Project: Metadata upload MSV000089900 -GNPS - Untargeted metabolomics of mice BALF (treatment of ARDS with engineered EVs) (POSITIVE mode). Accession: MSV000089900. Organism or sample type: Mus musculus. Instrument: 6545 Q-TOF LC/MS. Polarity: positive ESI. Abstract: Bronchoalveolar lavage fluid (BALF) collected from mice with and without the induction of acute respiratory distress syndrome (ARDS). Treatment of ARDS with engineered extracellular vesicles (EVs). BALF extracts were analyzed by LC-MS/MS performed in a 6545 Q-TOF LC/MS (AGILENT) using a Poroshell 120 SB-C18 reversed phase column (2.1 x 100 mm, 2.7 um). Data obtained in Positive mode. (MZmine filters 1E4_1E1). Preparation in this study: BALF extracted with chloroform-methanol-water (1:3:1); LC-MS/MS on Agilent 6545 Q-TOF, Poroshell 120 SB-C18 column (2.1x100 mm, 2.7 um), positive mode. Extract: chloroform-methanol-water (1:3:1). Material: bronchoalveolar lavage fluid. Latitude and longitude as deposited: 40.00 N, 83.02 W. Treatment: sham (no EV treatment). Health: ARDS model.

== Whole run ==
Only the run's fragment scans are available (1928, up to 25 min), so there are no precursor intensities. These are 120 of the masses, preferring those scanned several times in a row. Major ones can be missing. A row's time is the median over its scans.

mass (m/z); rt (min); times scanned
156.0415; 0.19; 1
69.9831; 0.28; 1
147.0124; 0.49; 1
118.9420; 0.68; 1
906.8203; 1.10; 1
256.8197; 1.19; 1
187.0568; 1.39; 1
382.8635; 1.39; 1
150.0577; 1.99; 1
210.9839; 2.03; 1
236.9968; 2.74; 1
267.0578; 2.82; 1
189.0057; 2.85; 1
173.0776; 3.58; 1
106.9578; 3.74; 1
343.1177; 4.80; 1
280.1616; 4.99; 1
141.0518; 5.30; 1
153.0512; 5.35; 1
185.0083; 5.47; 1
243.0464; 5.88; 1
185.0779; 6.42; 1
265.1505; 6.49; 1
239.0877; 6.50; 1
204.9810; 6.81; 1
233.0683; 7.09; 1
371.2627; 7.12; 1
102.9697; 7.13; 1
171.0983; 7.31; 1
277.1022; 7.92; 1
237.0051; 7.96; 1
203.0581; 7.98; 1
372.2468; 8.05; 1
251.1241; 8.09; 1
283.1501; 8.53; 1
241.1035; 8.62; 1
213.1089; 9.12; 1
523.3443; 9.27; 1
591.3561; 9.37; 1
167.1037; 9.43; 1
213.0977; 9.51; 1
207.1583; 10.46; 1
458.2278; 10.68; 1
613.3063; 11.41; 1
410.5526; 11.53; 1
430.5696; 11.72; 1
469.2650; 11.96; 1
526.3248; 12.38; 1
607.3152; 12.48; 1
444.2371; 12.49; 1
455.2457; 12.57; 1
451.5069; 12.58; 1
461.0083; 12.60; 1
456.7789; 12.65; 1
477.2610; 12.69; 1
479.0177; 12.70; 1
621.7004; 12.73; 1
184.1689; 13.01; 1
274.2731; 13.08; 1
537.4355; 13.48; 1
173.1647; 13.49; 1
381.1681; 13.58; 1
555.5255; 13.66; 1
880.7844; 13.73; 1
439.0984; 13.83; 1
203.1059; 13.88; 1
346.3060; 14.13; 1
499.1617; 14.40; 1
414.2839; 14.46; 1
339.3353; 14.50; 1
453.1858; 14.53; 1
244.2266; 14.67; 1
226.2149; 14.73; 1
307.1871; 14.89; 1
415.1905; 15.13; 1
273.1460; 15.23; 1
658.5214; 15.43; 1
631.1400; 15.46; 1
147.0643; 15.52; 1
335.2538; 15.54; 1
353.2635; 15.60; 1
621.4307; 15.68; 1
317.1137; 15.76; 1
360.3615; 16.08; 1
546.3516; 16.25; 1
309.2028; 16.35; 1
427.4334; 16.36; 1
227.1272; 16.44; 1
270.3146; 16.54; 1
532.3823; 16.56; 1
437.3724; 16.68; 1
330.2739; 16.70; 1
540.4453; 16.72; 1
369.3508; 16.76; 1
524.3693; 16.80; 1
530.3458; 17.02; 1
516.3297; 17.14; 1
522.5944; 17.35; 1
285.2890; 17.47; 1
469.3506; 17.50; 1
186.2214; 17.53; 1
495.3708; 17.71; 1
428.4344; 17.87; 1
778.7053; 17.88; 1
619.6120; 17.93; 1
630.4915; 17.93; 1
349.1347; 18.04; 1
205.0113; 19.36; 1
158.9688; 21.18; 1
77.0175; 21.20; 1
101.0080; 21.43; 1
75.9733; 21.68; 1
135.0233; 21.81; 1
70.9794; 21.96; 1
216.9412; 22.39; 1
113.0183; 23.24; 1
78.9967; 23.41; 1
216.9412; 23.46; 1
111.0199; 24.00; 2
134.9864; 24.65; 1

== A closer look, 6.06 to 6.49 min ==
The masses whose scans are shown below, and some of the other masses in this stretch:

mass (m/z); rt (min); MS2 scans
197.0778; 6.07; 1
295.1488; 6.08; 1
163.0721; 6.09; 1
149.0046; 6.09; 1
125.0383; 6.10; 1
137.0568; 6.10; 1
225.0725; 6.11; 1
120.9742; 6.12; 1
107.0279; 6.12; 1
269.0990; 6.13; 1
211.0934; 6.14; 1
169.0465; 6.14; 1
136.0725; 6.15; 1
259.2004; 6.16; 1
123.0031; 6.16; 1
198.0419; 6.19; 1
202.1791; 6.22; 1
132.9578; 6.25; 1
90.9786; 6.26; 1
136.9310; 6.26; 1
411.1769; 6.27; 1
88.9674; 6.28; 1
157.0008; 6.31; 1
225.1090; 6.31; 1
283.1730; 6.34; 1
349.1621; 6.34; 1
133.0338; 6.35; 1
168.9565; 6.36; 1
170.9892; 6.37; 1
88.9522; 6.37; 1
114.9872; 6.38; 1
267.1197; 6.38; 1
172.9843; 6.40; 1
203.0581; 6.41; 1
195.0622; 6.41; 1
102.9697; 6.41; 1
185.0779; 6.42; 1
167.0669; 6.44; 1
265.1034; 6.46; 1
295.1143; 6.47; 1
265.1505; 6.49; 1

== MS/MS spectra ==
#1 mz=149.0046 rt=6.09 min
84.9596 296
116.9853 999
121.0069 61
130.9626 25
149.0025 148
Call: Likely inorganic or metal-containing ion.

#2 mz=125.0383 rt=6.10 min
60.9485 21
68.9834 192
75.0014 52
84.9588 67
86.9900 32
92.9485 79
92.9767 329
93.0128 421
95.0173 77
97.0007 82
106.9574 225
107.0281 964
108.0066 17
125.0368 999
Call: Reads as aluminium adduct ion (AlC2H10O4+).

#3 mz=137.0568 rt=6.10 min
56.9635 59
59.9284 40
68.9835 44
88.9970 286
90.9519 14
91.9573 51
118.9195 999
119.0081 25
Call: Composition C6H10NaO2+; not identified further. This ion alone may not settle the call. Some main peaks are unassigned, so the spectrum may be mixed.

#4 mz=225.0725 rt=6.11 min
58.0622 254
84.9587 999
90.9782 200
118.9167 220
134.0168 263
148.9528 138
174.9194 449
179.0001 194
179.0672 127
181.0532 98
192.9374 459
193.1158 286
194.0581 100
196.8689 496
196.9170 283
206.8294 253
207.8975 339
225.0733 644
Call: Best ion formula, uncertain: C9H14NaO5+. The call may need more than this one scan. Some main peaks are unassigned, so the spectrum may be mixed.

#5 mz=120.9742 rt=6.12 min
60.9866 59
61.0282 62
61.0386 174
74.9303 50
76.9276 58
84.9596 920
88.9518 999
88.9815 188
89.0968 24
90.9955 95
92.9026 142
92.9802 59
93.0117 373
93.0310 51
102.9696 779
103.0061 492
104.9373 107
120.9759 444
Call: Likely inorganic or metal-containing ion.

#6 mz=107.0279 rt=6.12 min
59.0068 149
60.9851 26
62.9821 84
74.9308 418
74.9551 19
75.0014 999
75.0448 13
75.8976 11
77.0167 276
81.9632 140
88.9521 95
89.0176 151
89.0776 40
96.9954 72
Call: Mass differences fit H2O to 89.0176, CH2O to 77.0167, CH4O to 75.0014.

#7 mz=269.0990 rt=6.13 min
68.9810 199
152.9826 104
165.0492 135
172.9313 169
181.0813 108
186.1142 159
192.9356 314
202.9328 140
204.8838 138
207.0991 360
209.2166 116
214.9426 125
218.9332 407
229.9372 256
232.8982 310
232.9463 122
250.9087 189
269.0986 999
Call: Best ion formula, uncertain: C11H18NaO6+. The call may need more than this one scan. Some main peaks are unassigned, so the spectrum may be mixed.

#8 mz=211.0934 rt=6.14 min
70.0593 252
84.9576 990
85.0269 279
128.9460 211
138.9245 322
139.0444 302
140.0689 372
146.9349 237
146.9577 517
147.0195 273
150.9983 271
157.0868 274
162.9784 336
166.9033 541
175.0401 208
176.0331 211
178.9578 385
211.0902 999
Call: No confident match or formula.

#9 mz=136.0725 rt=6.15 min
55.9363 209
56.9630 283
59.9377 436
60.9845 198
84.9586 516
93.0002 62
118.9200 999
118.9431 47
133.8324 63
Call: Composition C6H11NNaO+; not identified further. This ion alone may not settle the call. Some main peaks are unassigned, so the spectrum may be mixed.

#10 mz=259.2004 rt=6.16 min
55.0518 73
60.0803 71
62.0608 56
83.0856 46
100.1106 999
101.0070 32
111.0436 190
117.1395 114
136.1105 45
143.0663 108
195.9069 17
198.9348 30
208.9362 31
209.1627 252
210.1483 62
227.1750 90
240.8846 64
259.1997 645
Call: Ion C13H27N2O3+, likely [M+H]+ of C13H26N2O3; structure open. Likely class: Fatty Acyls.
Structure candidates for C13H26N2O3 [M+H]+, most likely first: methyl 6-(6-aminohexylamino)-6-oxohexanoate, COC(=O)CCCCC(=O)NCCCCCCN: 0.45; 7-(6-aminohexylamino)-7-oxoheptanoic acid, NCCCCCCNC(=O)CCCCCC(=O)O: 0.18; other: 0.37
Peaks: 60.0803 C3H10N+; 83.0856 C6H11+; 100.1106 C6H14N+; 111.0436 C6H7O2+; 136.1105 C9H14N+; 209.1627 C12H21N2O+; 210.1483 C12H20NO2+; 227.1750 C12H23N2O2+ (loss of CH4O); 259.1997 precursor

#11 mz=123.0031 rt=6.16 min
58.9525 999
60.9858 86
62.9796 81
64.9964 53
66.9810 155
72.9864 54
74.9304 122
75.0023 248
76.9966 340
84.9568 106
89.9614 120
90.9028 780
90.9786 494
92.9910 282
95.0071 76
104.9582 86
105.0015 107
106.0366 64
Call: Likely inorganic or metal-containing ion. This scan alone may not settle the call.

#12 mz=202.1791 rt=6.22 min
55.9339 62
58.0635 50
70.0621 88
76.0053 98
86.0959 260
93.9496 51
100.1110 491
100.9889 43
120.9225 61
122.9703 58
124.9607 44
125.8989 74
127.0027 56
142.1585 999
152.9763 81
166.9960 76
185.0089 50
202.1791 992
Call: Ion C11H24NO2+, likely [M+H]+ of C11H23NO2; structure open.
Peaks: 86.0959 C5H12N+; 100.1110 C6H14N+; 142.1585 C9H20N+ (loss of C2H4O2); 202.1791 precursor

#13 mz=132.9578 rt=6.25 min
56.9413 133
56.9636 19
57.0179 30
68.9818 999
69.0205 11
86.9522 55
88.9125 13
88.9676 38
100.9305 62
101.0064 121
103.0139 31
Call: Likely inorganic or metal-containing ion.

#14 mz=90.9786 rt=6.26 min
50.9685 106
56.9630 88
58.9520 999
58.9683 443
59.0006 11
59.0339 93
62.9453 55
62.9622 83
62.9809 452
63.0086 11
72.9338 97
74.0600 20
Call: Likely salt cluster ion.

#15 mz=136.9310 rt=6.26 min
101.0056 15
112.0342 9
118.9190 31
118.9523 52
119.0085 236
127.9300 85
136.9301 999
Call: Likely inorganic or metal-containing ion. This scan alone may not settle the call.

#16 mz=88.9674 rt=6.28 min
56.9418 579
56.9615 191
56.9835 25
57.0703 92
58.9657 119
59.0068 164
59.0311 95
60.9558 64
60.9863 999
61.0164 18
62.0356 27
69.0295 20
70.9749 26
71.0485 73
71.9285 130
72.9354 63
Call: Likely inorganic or metal-containing ion.

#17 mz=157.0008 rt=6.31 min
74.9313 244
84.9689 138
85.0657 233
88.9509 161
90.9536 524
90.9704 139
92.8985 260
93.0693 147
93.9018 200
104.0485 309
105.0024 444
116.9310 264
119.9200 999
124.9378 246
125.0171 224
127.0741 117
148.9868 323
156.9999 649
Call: Unknown.

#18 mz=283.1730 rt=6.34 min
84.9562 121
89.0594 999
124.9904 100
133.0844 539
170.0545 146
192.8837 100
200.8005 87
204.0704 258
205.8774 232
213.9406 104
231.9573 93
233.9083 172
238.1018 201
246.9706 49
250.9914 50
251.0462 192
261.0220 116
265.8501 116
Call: [M+H]+ of C12H26O7; a weak lead is Hexaethylene glycol, OCCOCCOCCOCCOCCOCCO or something close to it.

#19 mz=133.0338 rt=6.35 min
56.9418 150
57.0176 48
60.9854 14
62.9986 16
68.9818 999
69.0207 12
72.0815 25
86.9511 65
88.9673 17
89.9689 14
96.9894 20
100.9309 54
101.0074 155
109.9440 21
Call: Reads as magnesium adduct ion (MgC3H9O4+).

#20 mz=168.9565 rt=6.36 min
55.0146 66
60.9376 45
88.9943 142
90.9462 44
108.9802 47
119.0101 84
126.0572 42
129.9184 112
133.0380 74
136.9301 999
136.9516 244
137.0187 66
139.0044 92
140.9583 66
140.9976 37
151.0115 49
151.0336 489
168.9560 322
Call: Likely inorganic or metal-containing ion. This scan alone may not settle the call.

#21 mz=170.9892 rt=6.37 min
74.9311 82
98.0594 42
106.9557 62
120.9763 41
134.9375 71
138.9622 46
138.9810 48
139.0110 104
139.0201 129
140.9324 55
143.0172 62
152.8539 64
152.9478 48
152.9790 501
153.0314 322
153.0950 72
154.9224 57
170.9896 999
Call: Best ion formula, uncertain: C4H4NaO6+.

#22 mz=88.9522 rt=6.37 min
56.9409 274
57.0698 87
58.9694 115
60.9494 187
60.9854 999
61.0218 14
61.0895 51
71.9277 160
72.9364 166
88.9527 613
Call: Likely inorganic or metal-containing ion.

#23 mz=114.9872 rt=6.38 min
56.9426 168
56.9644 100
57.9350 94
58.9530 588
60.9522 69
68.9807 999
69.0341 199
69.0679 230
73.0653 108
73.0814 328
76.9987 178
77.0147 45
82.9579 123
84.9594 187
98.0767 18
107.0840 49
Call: Likely inorganic or metal-containing ion.

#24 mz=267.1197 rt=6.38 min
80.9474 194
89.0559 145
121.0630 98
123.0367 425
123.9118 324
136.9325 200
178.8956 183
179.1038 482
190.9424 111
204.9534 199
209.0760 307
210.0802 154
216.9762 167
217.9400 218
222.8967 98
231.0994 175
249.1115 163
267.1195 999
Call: Mass differences fit 2 H2O to 231.0994, C6H10O4 to 121.0630.

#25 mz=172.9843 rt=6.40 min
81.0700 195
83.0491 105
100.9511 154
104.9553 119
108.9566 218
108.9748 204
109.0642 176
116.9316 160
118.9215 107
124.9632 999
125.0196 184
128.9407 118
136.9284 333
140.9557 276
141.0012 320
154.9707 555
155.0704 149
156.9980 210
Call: Likely inorganic or metal-containing ion. This scan alone may not settle the call.

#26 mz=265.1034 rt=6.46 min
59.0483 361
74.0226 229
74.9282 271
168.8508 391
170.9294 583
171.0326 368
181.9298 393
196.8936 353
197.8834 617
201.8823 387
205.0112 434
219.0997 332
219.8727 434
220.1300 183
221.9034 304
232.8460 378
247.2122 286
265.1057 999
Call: Not annotated.

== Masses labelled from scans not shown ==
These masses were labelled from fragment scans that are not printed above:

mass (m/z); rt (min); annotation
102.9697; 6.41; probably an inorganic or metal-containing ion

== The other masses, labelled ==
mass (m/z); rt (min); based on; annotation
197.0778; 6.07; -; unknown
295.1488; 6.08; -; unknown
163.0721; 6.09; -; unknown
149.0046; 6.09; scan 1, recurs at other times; probably an inorganic or metal-containing ion (perhaps background, or a peak's tail)
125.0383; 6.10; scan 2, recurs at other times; probably an aluminium adduct ion (perhaps background, or a peak's tail)
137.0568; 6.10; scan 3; probably C6H10NaO2+ (the spectrum may be mixed)
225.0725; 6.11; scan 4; tentatively C9H14NaO5+ (the spectrum may be mixed)
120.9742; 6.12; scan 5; probably an inorganic or metal-containing ion
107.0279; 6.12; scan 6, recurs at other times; unknown (perhaps background, or a peak's tail)
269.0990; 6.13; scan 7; tentatively C11H18NaO6+ (the spectrum may be mixed)
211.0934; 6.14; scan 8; unknown
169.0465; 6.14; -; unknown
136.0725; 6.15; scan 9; probably C6H11NNaO+ (the spectrum may be mixed)
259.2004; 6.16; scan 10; probably C13H26N2O3 [M+H]+
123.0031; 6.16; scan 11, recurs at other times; probably an inorganic or metal-containing ion (perhaps background, or a peak's tail)
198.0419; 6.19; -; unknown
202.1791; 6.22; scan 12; probably C11H23NO2 [M+H]+
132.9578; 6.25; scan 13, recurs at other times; probably an inorganic or metal-containing ion (perhaps background, or a peak's tail)
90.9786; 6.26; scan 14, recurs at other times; probably a salt cluster ion (perhaps background, or a peak's tail)
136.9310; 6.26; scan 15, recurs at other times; probably an inorganic or metal-containing ion (perhaps background, or a peak's tail)
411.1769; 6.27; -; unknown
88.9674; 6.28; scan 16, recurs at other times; probably an inorganic or metal-containing ion (perhaps background, or a peak's tail)
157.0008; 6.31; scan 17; unknown
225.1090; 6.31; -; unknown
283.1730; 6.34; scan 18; tentatively Hexaethylene glycol or an isomer, C12H26O7 [M+H]+, usually a lab contaminant
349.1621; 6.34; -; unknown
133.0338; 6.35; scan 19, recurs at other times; probably a magnesium adduct ion (perhaps background, or a peak's tail)
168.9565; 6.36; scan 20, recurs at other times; probably an inorganic or metal-containing ion (perhaps background, or a peak's tail)
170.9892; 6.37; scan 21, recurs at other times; tentatively C4H4NaO6+ (perhaps background, or a peak's tail)
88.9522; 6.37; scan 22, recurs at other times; probably an inorganic or metal-containing ion (perhaps background, or a peak's tail)
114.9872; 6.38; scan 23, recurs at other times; probably an inorganic or metal-containing ion (perhaps background, or a peak's tail)
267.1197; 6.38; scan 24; unknown
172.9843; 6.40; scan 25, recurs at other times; probably an inorganic or metal-containing ion (perhaps background, or a peak's tail)
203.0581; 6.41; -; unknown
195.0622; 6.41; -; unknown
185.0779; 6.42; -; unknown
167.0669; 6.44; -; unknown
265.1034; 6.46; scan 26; unknown
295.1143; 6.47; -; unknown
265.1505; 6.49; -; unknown